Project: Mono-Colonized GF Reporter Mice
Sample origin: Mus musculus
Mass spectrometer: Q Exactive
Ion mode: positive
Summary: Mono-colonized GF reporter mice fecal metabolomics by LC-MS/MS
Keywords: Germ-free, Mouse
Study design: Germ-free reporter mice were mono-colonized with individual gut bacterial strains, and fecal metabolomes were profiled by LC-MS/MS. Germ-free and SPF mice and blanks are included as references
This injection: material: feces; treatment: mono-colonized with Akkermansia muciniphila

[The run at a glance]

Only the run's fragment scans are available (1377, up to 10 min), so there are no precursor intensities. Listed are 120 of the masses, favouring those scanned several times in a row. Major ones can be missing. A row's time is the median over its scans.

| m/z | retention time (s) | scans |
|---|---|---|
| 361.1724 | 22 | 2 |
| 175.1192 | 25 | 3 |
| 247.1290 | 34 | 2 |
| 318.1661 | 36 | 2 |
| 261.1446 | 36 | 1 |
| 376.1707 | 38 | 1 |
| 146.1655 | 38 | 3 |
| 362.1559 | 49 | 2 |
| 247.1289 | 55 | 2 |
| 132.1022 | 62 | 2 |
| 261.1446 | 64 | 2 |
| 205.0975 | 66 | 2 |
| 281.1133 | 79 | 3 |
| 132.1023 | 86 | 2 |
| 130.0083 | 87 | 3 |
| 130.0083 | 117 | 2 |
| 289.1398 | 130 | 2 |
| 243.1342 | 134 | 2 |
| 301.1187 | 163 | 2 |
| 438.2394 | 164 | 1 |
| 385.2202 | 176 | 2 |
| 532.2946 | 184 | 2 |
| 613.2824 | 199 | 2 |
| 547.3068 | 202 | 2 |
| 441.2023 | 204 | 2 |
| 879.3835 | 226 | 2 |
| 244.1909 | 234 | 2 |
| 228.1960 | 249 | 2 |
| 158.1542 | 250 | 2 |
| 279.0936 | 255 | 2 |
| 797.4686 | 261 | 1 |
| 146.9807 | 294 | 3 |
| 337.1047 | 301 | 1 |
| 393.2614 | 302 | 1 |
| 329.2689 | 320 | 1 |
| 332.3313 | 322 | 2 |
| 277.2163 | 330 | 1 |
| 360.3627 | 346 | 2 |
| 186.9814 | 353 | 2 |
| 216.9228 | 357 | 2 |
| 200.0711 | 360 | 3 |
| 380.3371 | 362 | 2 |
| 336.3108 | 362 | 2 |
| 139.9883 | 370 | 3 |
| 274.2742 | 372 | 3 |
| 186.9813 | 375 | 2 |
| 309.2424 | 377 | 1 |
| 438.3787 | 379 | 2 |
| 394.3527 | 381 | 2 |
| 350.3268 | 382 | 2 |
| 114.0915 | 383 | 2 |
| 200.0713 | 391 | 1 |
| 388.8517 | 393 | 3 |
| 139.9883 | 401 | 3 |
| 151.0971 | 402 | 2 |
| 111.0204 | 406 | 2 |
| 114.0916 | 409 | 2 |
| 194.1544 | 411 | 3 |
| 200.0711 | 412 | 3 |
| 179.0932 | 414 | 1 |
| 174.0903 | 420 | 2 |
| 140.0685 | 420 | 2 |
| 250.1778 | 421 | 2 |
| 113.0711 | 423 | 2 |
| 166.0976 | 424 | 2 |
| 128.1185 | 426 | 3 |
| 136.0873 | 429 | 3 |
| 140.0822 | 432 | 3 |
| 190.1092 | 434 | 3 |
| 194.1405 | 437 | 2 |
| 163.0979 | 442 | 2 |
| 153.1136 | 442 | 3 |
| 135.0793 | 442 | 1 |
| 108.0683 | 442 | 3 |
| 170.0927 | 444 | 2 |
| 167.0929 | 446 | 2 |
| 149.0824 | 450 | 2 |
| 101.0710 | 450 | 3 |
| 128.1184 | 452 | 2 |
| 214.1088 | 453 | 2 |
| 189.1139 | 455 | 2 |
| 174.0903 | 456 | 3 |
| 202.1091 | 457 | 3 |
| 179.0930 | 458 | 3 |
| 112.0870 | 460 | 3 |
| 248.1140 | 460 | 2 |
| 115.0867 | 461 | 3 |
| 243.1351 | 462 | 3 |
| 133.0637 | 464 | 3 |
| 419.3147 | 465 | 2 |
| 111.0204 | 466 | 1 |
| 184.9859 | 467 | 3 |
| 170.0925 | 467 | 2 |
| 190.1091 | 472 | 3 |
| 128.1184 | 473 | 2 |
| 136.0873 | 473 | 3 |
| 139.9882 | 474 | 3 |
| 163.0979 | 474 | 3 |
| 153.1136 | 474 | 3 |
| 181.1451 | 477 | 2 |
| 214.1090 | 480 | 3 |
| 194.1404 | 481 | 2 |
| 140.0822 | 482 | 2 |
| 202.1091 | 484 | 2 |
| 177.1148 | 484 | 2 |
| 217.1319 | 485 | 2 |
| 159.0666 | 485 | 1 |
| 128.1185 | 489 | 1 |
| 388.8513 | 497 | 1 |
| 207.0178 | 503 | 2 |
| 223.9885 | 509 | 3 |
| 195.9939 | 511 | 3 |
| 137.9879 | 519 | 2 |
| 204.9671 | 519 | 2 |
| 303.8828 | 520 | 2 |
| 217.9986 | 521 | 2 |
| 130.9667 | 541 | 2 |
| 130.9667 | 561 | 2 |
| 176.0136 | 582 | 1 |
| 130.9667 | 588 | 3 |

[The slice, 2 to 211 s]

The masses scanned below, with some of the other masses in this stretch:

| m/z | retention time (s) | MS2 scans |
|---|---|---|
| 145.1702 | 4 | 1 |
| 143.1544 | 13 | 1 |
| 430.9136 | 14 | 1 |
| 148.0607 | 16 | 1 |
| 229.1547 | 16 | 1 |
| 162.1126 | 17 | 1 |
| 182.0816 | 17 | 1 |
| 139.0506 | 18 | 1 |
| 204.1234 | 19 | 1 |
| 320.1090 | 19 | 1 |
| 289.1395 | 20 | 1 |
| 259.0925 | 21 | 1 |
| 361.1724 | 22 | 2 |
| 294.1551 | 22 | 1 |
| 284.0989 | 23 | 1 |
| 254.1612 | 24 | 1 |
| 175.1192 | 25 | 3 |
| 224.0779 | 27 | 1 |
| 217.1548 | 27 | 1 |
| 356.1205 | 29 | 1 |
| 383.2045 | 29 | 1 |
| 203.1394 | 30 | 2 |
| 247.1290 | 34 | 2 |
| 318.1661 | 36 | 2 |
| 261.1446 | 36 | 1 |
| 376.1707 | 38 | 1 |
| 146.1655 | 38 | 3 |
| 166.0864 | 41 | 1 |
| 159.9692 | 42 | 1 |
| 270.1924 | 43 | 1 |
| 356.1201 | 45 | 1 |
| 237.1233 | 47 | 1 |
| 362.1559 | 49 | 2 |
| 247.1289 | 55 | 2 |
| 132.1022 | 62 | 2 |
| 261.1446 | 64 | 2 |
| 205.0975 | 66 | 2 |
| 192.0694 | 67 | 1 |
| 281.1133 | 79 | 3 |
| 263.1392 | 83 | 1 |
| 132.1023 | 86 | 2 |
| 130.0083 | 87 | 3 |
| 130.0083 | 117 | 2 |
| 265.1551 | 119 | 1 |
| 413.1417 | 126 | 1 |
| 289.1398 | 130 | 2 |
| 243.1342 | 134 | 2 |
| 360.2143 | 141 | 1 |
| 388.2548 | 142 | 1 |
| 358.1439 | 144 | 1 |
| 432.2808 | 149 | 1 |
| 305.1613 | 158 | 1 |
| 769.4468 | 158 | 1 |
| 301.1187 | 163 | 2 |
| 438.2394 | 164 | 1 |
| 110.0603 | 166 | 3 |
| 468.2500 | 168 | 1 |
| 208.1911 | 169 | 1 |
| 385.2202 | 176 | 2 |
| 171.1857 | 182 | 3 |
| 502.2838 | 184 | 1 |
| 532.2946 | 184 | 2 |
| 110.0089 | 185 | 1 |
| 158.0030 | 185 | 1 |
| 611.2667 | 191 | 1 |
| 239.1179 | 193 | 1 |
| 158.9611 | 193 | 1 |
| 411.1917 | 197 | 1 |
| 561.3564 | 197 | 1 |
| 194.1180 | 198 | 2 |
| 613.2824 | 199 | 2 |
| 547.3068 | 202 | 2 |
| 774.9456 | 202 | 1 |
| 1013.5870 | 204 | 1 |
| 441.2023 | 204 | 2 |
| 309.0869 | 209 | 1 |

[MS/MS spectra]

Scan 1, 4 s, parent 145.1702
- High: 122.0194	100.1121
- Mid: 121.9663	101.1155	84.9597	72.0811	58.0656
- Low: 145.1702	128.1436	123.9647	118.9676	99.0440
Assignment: Ion C8H21N2+, likely [M+H]+ of C8H20N2; structure open. Class: Organonitrogen compounds.
Annotated peaks:
  58.0656: C3H8N+ loss of C5H13N
  72.0811: C4H10N+ loss of C4H11N
  100.1121: C6H14N+ loss of C2H7N
  145.1702: precursor

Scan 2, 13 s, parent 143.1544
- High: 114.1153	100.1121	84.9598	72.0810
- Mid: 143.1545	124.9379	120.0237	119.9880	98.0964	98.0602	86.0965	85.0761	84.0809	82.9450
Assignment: Ion formula C8H19N2+; adduct and structure open.
Annotated peaks:
  72.0810: C4H10N+ loss of C4H9N
  84.0809: C5H10N+ loss of C3H9N
  85.0761: C4H9N2+ loss of C4H10
  86.0965: C5H12N+ loss of C3H7N
  98.0964: C6H12N+ loss of C2H7N
  100.1121: C6H14N+ loss of C2H5N
  143.1545: precursor

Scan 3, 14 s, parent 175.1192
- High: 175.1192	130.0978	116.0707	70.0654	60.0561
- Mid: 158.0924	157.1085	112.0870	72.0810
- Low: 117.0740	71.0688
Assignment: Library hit: Arginine; C6H14N4O2; [M+H]+; N=C(N)NCCCC(N)C(=O)O. Compound class: Organic acids and derivatives / Carboxylic acids and derivatives.
Annotated peaks:
  70.0654: C4H8N+
  72.0810: C4H10N+
  112.0870: C5H10N3+ loss of CH5NO2
  116.0707: C5H10NO2+ (*CCCC(N)C(=O)O)
  130.0978: C5H12N3O+ loss of CH3NO
  157.1085: C6H13N4O+ loss of H2O
  158.0924: C6H12N3O2+ loss of NH3
  175.1192: precursor

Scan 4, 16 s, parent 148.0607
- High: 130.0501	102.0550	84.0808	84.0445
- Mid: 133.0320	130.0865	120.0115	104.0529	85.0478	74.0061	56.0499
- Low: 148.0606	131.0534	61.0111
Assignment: Best structure, with high confidence: glutamic acid, NC(CCC(=O)O)C(=O)O (C5H9NO4, [M+H]+). Class: Carboxylic acids and derivatives.
Candidates for C5H9NO4 [M+H]+, with the chance of each:
  glutamic acid, NC(CCC(=O)O)C(=O)O: 0.99
  something else: 0.01
Annotated peaks:
  56.0499: C3H6N+ loss of C2H4O4
  84.0445: C4H6NO+ loss of CH2O2 + H2O
  102.0550: C4H8NO2+ loss of CH2O2
  130.0501: C5H8NO3+ loss of H2O
  148.0606: precursor

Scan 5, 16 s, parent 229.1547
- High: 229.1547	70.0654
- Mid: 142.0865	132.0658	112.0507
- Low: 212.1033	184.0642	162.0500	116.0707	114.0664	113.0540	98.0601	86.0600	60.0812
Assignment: Ion formula C11H21N2O3+; adduct and structure open.
Candidates for C11H20N2O3 [M]+, with the chance of each:
  Tmap, CC(C(=O)N1CCCC1C(=O)[O-])[N+](C)(C)C: 0.11
  something else: 0.89
Annotated peaks:
  60.0812: C3H10N+
  70.0654: C4H8N+
  86.0600: C4H8NO+
  98.0601: C5H8NO+
  116.0707: C5H10NO2+
  132.0658: C5H10NO3+ loss of C6H11N
  142.0865: C7H12NO2+ loss of C4H9NO
  229.1547: precursor

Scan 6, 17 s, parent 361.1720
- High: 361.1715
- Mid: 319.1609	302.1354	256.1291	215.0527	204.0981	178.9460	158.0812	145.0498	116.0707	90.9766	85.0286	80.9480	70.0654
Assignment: Ion C14H25N4O7+, likely [M+H]+ of C14H24N4O7; structure open.
Candidates for C14H24N4O7 [M+H]+, with the chance of each:
  CC(=O)NC(CCCN=C1NC(=O)C(CC(O)C(O)CO)N1)C(=O)O (in silico): 0.16
  something else: 0.84
Annotated peaks:
  70.0654: C4H8N+
  85.0286: C4H5O2+
  116.0707: C5H10NO2+
  145.0498: C6H9O4+
  158.0812: C7H12NO3+
  204.0981: C7H14N3O4+
  256.1291: C11H18N3O4+
  302.1354: C12H20N3O6+ loss of C2H5NO
  319.1609: C12H23N4O6+ loss of C2H2O
  361.1715: precursor

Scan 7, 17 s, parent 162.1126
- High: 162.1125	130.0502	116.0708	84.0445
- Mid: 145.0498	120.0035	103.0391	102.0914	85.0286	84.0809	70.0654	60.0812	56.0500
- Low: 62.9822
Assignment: Ion formula C7H16NO3+; adduct and structure open. Class: Organonitrogen compounds.
Annotated peaks:
  56.0500: C3H6N+
  60.0812: C3H10N+
  70.0654: C4H8N+ loss of C3H8O3
  84.0445: C4H6NO+
  84.0809: C5H10N+ loss of C2H6O3
  85.0286: C4H5O2+
  102.0914: C5H12NO+ loss of C2H4O2
  103.0391: C4H7O3+ loss of C3H9N
  116.0708: C5H10NO2+ loss of C2H6O
  162.1125: precursor

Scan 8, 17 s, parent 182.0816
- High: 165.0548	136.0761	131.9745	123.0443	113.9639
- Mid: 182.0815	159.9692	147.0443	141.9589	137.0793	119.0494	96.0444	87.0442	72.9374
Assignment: Best structure, with high confidence: Tyrosine, NC(Cc1ccc(O)cc1)C(=O)O (C9H11NO3, [M+H]+). Class: Carboxylic acids and derivatives.
Candidates for C9H11NO3 [M+H]+, with the chance of each:
  Tyrosine, NC(Cc1ccc(O)cc1)C(=O)O: 0.93
  something else: 0.07
Annotated peaks:
  87.0442: C4H7O2+ loss of C5H5NO
  96.0444: C5H6NO+ loss of C4H6O2
  119.0494: C8H7O+ loss of CH5NO2
  123.0443: C7H7O2+ loss of C2H5NO
  136.0761: C8H10NO+ tyrosine immonium
  147.0443: C9H7O2+ loss of H2O + NH3
  165.0548: C9H9O3+ loss of NH3
  182.0815: precursor

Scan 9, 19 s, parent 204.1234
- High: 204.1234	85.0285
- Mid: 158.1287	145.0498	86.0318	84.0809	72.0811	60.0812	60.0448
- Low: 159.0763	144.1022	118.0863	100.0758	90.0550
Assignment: Ion formula C9H18NO4+; adduct and structure open. Class: Carboxylic acids and derivatives.
Annotated peaks:
  60.0448: C2H6NO+
  60.0812: C3H10N+
  72.0811: C4H10N+
  84.0809: C5H10N+
  85.0285: C4H5O2+
  90.0550: C3H8NO2+
  100.0758: C5H10NO+
  118.0863: C5H12NO2+ loss of C4H6O2
  144.1022: C7H14NO2+ loss of C2H4O2
  145.0498: C6H9O4+ loss of C3H9N
  204.1234: precursor

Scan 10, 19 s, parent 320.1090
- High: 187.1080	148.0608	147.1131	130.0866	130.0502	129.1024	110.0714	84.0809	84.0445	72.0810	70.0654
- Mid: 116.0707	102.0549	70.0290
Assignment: Ion C11H18N3O8+, likely [M+H]+ of C11H17N3O8; structure open.
Candidates for C11H17N3O8 [M+H]+, with the chance of each:
  Asp-Gly-Glu, NC(CC(=O)O)C(=O)NCC(=O)NC(CCC(=O)O)C(=O)O: 0.26
  something else: 0.74
Annotated peaks:
  70.0290: C3H4NO+
  70.0654: C4H8N+
  72.0810: C4H10N+
  84.0445: C4H6NO+
  84.0809: C5H10N+
  102.0549: C4H8NO2+
  110.0714: C5H8N3+
  116.0707: C5H10NO2+
  129.1024: C6H13N2O+
  130.0502: C5H8NO3+
  130.0866: C6H12NO2+
  147.1131: C6H15N2O2+
  148.0608: C5H10NO4+
  187.1080: C8H15N2O3+

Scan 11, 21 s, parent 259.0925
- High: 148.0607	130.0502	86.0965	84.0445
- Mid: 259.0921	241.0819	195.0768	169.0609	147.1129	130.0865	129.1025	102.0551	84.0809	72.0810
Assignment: Ion formula C10H15N2O6+; adduct and structure open. Class: Carboxylic acids and derivatives.
Candidates, with the chance of each:
  PyroGlu-Glu, O=C(O)CCC(NC(=O)C1CCC(=O)N1)C(=O)O as [M+H]+: 0.16
  Glu-glu, NC(CCC(=O)O)C(=O)NC(CCC(=O)O)C(=O)O as [M+H-H2O]+: 0.05
  something else: 0.79
Annotated peaks:
  72.0810: C4H10N+
  84.0445: C4H6NO+
  84.0809: C5H10N+
  86.0965: C5H12N+
  102.0551: C4H8NO2+
  129.1025: C6H13N2O+
  130.0502: C5H8NO3+
  130.0865: C6H12NO2+
  148.0607: C5H10NO4+
  169.0609: C7H9N2O3+ loss of C3H6O3
  195.0768: C9H11N2O3+ loss of CH2O2 + H2O
  241.0819: C10H13N2O5+ loss of H2O
  259.0921: precursor

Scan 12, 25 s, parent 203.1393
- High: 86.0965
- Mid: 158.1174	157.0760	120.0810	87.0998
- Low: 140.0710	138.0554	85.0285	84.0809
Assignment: Ion C9H19N2O3+, likely [M+H]+ of C9H18N2O3; structure open. Class: Carboxylic acids and derivatives.
Candidates for C9H18N2O3 [M+H]+, with the chance of each:
  Leu-ala, CC(C)CC(N)C(=O)NC(C)C(=O)O: 0.22
  H-ile-ala-oh, CCC(C)C(N)C(=O)NC(C)C(=O)O: 0.06
  something else: 0.72
Annotated peaks:
  86.0965: C5H12N+
  120.0810: C8H10N+
  158.1174: C8H16NO2+ loss of CH3NO

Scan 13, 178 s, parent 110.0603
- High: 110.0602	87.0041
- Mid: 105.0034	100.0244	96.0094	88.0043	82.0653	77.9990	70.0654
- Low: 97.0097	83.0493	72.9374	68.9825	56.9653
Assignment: Tentative composition C6H8NO+. The call may need more than this one scan.

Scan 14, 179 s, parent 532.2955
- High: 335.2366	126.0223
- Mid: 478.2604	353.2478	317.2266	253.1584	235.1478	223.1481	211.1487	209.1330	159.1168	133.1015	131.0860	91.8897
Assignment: Ion C26H46NO8S+, likely [M+H]+ of C26H45NO8S; structure open. Class: Steroids and steroid derivatives. A better scan would help confirm this.
Candidates for C26H45NO8S [M+H]+, with the chance of each:
  CC(CCC(=O)NCCS(=O)(=O)O)C1CCC2(O)C3C(O)CC4CC(O)CC(O)C4(C)C3CCC12C: 0.04
  CC(CCC(=O)NCCS(=O)(=O)O)C1CCC2C3C(O)C(O)C4CC(O)CCC4(C)C3CC(O)C12C (in silico): 0.03
  CC(CCC(=O)NCCS(=O)(=O)O)C1C(O)CC2C3C(O)C(O)C4CC(O)CCC4(C)C3CCC21C (in silico): 0.03
  something else: 0.90
Annotated peaks:
  126.0223: C2H8NO3S+
  131.0860: C10H11+
  133.1015: C10H13+
  159.1168: C12H15+
  209.1330: C16H17+
  211.1487: C16H19+
  223.1481: C17H19+
  235.1478: C18H19+
  253.1584: C18H21O+
  317.2266: C24H29+
  335.2366: C24H31O+
  353.2478: C24H33O2+

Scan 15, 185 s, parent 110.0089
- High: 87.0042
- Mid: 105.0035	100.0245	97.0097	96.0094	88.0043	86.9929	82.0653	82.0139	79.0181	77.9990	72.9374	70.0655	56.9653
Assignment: Probably not a sample metabolite as such: magnesium adduct ion, MgC3H4NO2+.

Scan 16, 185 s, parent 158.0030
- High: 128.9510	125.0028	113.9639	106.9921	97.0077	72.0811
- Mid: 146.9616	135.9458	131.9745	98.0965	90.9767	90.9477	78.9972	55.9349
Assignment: No annotation.

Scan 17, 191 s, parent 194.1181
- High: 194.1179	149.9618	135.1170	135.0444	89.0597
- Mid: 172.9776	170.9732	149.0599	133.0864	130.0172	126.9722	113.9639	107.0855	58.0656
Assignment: Tentative composition C11H16NO2+. A better scan would help confirm this.
Annotated peaks:
  58.0656: C3H8N+
  107.0855: C8H11+ loss of C3H5NO2
  135.0444: C8H7O2+ loss of C3H9N
  135.1170: C10H15+ loss of CHNO2
  149.0599: C9H9O2+ loss of C2H7N
  194.1179: precursor

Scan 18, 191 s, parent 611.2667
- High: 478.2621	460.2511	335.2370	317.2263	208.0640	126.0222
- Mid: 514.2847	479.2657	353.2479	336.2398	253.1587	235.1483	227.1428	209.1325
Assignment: Ion C26H47N2O10S2+, likely [M+NH4]+ of C26H43NO10S2; structure open. Class: Steroids and steroid derivatives.
Annotated peaks:
  126.0222: C2H8NO3S+
  208.0640: C7H14NO4S+
  227.1428: C16H19O+
  460.2511: C23H40O7S+•
  514.2847: C26H44NO7S+ loss of H3NO3S

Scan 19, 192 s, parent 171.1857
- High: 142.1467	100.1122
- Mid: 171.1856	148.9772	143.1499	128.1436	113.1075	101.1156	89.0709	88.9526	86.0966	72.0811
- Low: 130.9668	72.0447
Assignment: Ion C10H23N2+, likely [M+H]+ of C10H22N2; structure open.
Candidates for C10H22N2 [M+H]+, with the chance of each:
  N,N,N',N'-tetraethylethene-1,2-diamine, CCN(C=CN(CC)CC)CC: 0.17
  something else: 0.83
Annotated peaks:
  72.0811: C4H10N+ loss of C6H13N
  86.0966: C5H12N+ loss of C5H11N
  100.1122: C6H14N+ loss of C4H9N
  113.1075: C6H13N2+ loss of C4H10
  128.1436: C8H18N+ loss of C2H5N
  171.1856: precursor

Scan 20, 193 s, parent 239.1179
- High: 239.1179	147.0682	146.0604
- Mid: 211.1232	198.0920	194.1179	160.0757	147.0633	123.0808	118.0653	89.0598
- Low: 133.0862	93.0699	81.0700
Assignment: Probably not a sample metabolite as such: calcium adduct ion, CaC9H19N4O+.

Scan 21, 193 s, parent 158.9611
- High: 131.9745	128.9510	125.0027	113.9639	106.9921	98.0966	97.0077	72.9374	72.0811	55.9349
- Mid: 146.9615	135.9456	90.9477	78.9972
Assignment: Likely inorganic or metal-containing ion.

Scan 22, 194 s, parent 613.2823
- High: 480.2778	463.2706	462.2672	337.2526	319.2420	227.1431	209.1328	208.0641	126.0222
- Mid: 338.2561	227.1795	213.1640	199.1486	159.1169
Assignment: Tentatively 3-Sulfocholyltaurine, CC(CCC(=O)NCCS(=O)(=O)O)C1CCC2C3C(O)CC4CC(OS(=O)(=O)O)CCC4(C)C3CC(O)C12C or a related isomer (C26H45NO10S2, [M+NH4]+). Class: Steroids and steroid derivatives.
Candidates for C26H45NO10S2 [M+NH4]+, with the chance of each:
  3-Sulfocholyltaurine, CC(CCC(=O)NCCS(=O)(=O)O)C1CCC2C3C(O)CC4CC(OS(=O)(=O)O)CCC4(C)C3CC(O)C12C: 0.36
  CC(CCC(=O)NCCS(=O)(=O)O)C1CCC2C3C(OS(=O)(=O)O)CC4CC(O)CCC4(C)C3CC(O)C12C: 0.10
  something else: 0.54
Annotated peaks:
  126.0222: C2H8NO3S+
  159.1169: C12H15+
  199.1486: C15H19+
  208.0641: C7H14NO4S+
  213.1640: C16H21+
  227.1431: C16H19O+
  227.1795: C17H23+

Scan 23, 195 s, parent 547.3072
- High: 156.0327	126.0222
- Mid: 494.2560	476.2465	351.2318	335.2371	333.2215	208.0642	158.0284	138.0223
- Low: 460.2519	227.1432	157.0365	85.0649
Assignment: Tentative composition C26H47N2O8S+. A better scan would help confirm this.
Annotated peaks:
  85.0649: C5H9O+
  126.0222: C2H8NO3S+
  138.0223: C3H8NO3S+
  156.0327: C3H10NO4S+
  208.0642: C7H14NO4S+
  227.1432: C16H19O+
  476.2465: C26H38NO5S+
  494.2560: C26H40NO6S+ loss of 2 H2O + NH3

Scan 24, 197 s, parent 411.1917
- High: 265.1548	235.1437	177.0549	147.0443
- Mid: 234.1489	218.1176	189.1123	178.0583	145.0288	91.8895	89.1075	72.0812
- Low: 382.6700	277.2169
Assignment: [M+H]+ of C23H26N2O5; best candidate, uncertain: COc1cc(C=CC(=O)NCCCCNC(=O)C=Cc2ccc(O)cc2)ccc1O. Class: Cinnamic acids and derivatives.
Candidates for C23H26N2O5 [M+H]+, with the chance of each:
  COc1cc(C=CC(=O)NCCCCNC(=O)C=Cc2ccc(O)cc2)ccc1O: 0.70
  Coumaroyl feruloylputrescine, COc1cc(C=CC(=O)N(CCCCN)C(=O)C=Cc2ccc(O)cc2)ccc1O: 0.04
  something else: 0.26
Annotated peaks:
  72.0812: C4H10N+
  89.1075: C4H13N2+
  145.0288: C9H5O2+
  147.0443: C9H7O2+
  177.0549: C10H9O3+
  189.1123: C9H17O4+
  218.1176: C13H16NO2+
  234.1489: C14H20NO2+
  235.1437: C13H19N2O2+
  265.1548: C14H21N2O3+

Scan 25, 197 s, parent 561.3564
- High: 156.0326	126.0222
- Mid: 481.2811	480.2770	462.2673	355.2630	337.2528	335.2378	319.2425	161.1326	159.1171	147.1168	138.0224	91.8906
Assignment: Ion C28H53N2O7S+, likely [M+NH4]+ of C28H49NO7S; structure open. Class: Steroids and steroid derivatives. A better scan would help confirm this.
Candidates for C28H49NO7S [M+NH4]+, with the chance of each:
  CCC1C(O)C2C3CCC(C(C)CCC(=O)NCCS(=O)(=O)O)C3(C)CC(O)C2C2(C)CCC(O)CC12: 0.15
  CCOC1CC2CC(O)CCC2(C)C2CC(O)C3(C)C(C(C)CCC(=O)NCCS(=O)(=O)O)CCC3C12 (in silico): 0.04
  CCOC1CCC2(C)C(C1)CC(O)C1C2CC(O)C2(C)C(C(C)CCC(=O)NCCS(=O)(=O)O)CCC12 (in silico): 0.04
  something else: 0.77
Annotated peaks:
  126.0222: C2H8NO3S+
  138.0224: C3H8NO3S+
  147.1168: C11H15+
  156.0326: C3H10NO4S+
  159.1171: C12H15+
  161.1326: C12H17+
  319.2425: C16H35N2O2S+
  335.2378: C16H35N2O3S+
  337.2528: C16H37N2O3S+
  462.2673: C26H40NO4S+
  480.2770: C26H42NO5S+

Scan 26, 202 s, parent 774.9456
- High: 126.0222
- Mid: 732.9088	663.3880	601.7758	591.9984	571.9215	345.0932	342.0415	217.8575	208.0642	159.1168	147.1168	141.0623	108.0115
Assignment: Fragments with one fitting formula: 159.1168 C12H15+, 147.1168 C11H15+.

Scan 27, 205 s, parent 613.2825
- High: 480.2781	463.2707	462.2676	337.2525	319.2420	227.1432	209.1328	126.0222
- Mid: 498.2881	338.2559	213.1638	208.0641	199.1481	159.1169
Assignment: Ion formula C26H49N2O10S2+; adduct and structure open. Class: Steroids and steroid derivatives.
Annotated peaks:
  126.0222: C2H8NO3S+
  159.1169: C12H15+
  199.1481: C15H19+
  208.0641: C7H14NO4S+
  213.1638: C16H21+
  227.1432: C16H19O+

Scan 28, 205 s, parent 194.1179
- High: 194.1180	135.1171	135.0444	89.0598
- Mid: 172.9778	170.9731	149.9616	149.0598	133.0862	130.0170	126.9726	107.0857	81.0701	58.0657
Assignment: Tentative composition C11H16NO2+. A better scan would help confirm this.
Candidates, with the chance of each:
  (3-carboxyphenyl)methyl-trimethylazanium, C[N+](C)(C)Cc1cccc(C(=O)O)c1 as [M]+: 0.24
  (4-carboxyphenyl)methyl-trimethylazanium, C[N+](C)(C)Cc1ccc(C(=O)O)cc1 as [M]+: 0.13
  1,3-Benzodioxolylbutanamine, CCC(N)Cc1ccc2c(c1)OCO2 as [M+H]+: 0.05
  something else: 0.58
Annotated peaks:
  58.0657: C3H8N+
  81.0701: C6H9+
  107.0857: C8H11+ loss of C3H5NO2
  135.0444: C8H7O2+ loss of C3H9N
  135.1171: C10H15+ loss of CHNO2
  149.0598: C9H9O2+ loss of C2H7N
  194.1180: precursor

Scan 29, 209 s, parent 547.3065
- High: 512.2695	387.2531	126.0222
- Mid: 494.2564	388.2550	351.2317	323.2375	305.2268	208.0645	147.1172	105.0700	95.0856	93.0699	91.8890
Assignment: Ion C26H47N2O8S+, likely [M+NH4]+ of C26H43NO8S; structure open. A better scan would help confirm this.
Annotated peaks:
  93.0699: C7H9+
  95.0856: C7H11+
  105.0700: C8H9+
  126.0222: C2H8NO3S+
  147.1172: C11H15+
  208.0645: C7H14NO4S+
  387.2531: C24H35O4+
  494.2564: C26H40NO6S+ loss of 2 H2O + NH3
  512.2695: C26H42NO7S+ loss of H2O + NH3

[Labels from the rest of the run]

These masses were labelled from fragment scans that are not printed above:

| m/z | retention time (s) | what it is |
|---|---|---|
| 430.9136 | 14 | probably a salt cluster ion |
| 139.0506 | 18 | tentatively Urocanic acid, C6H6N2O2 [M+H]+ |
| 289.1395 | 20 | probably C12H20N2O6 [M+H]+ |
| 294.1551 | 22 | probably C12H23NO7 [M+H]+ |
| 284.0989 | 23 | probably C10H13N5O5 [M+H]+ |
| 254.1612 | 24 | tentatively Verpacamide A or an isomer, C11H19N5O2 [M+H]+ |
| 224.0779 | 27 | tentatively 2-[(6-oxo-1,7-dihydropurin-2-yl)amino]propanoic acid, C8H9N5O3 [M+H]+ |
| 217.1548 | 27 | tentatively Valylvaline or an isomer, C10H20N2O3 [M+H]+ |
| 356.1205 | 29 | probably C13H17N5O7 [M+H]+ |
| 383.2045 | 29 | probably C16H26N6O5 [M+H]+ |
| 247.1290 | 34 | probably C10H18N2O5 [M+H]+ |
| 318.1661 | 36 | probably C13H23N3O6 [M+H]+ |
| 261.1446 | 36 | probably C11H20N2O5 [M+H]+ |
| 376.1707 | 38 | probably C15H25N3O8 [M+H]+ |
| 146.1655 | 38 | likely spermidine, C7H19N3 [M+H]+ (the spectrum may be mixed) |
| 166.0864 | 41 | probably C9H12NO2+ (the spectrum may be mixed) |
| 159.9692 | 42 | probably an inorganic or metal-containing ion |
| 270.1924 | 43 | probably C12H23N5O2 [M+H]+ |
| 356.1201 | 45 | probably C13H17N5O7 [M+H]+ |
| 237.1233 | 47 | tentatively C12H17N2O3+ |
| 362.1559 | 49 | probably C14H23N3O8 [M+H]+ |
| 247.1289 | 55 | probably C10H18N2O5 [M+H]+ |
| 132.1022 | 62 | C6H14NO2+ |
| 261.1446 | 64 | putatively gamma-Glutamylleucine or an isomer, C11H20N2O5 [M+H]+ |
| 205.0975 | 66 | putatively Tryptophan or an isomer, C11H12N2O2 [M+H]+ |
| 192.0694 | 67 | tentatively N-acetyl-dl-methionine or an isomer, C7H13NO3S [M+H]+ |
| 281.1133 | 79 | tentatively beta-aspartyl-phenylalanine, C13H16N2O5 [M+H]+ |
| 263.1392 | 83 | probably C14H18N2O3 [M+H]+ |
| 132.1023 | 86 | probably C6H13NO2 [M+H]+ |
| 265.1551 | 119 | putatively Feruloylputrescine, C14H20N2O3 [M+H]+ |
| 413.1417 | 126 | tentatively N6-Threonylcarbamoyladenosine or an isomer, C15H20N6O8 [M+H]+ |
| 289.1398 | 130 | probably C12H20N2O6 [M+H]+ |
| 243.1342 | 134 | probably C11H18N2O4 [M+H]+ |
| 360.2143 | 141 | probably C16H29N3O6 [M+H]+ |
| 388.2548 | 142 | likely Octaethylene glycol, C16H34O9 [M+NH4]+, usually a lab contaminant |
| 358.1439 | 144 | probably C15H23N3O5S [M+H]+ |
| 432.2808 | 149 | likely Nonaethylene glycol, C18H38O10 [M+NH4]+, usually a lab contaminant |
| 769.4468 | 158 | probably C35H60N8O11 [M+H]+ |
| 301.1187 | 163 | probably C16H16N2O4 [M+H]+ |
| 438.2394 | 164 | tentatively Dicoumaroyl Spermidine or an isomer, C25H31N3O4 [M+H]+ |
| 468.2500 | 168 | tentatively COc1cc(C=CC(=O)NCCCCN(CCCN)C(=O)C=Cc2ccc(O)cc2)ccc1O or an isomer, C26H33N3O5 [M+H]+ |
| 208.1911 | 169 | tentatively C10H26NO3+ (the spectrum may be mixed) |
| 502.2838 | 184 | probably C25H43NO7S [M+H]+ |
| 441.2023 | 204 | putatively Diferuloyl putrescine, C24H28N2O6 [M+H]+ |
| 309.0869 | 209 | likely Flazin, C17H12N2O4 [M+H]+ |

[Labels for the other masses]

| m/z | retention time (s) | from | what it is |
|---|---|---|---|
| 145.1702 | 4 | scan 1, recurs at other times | probably C8H20N2 [M+H]+ (perhaps background, or a peak's tail) |
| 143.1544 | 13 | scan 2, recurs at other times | C8H19N2+ (perhaps background, or a peak's tail) |
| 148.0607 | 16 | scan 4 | glutamic acid, C5H9NO4 [M+H]+ |
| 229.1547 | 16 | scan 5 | C11H21N2O3+ |
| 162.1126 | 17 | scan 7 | C7H16NO3+ |
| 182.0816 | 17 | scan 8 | Tyrosine, C9H11NO3 [M+H]+ |
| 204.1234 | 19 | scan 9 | C9H18NO4+ |
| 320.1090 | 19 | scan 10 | probably C11H17N3O8 [M+H]+ |
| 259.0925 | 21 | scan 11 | C10H15N2O6+ |
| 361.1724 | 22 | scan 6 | probably C14H24N4O7 [M+H]+ |
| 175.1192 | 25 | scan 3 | putatively Arginine, C6H14N4O2 [M+H]+ |
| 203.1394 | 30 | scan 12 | probably C9H18N2O3 [M+H]+ |
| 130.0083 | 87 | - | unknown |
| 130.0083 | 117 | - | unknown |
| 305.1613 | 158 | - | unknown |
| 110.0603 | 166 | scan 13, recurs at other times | tentatively C6H8NO+ (perhaps background, or a peak's tail) |
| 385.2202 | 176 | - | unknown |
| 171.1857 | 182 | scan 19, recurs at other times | probably C10H22N2 [M+H]+ (perhaps background, or a peak's tail) |
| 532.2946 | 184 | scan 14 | probably C26H45NO8S [M+H]+ |
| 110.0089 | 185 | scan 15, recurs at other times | probably a magnesium adduct ion (perhaps background, or a peak's tail) |
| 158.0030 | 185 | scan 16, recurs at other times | unknown (perhaps background, or a peak's tail) |
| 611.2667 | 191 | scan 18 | probably C26H43NO10S2 [M+NH4]+ |
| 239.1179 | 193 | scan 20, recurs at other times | probably a calcium adduct ion (perhaps background, or a peak's tail) |
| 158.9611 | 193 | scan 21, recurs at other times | probably an inorganic or metal-containing ion (perhaps background, or a peak's tail) |
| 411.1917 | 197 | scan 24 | tentatively COc1cc(C=CC(=O)NCCCCNC(=O)C=Cc2ccc(O)cc2)ccc1O, C23H26N2O5 [M+H]+ |
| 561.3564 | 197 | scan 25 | probably C28H49NO7S [M+NH4]+ |
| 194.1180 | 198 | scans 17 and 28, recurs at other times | tentatively C11H16NO2+ (perhaps background, or a peak's tail) |
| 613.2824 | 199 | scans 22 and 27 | tentatively 3-Sulfocholyltaurine or an isomer, C26H45NO10S2 [M+NH4]+ |
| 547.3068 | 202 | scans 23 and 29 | probably C26H43NO8S [M+NH4]+ |
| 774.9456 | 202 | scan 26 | unknown |
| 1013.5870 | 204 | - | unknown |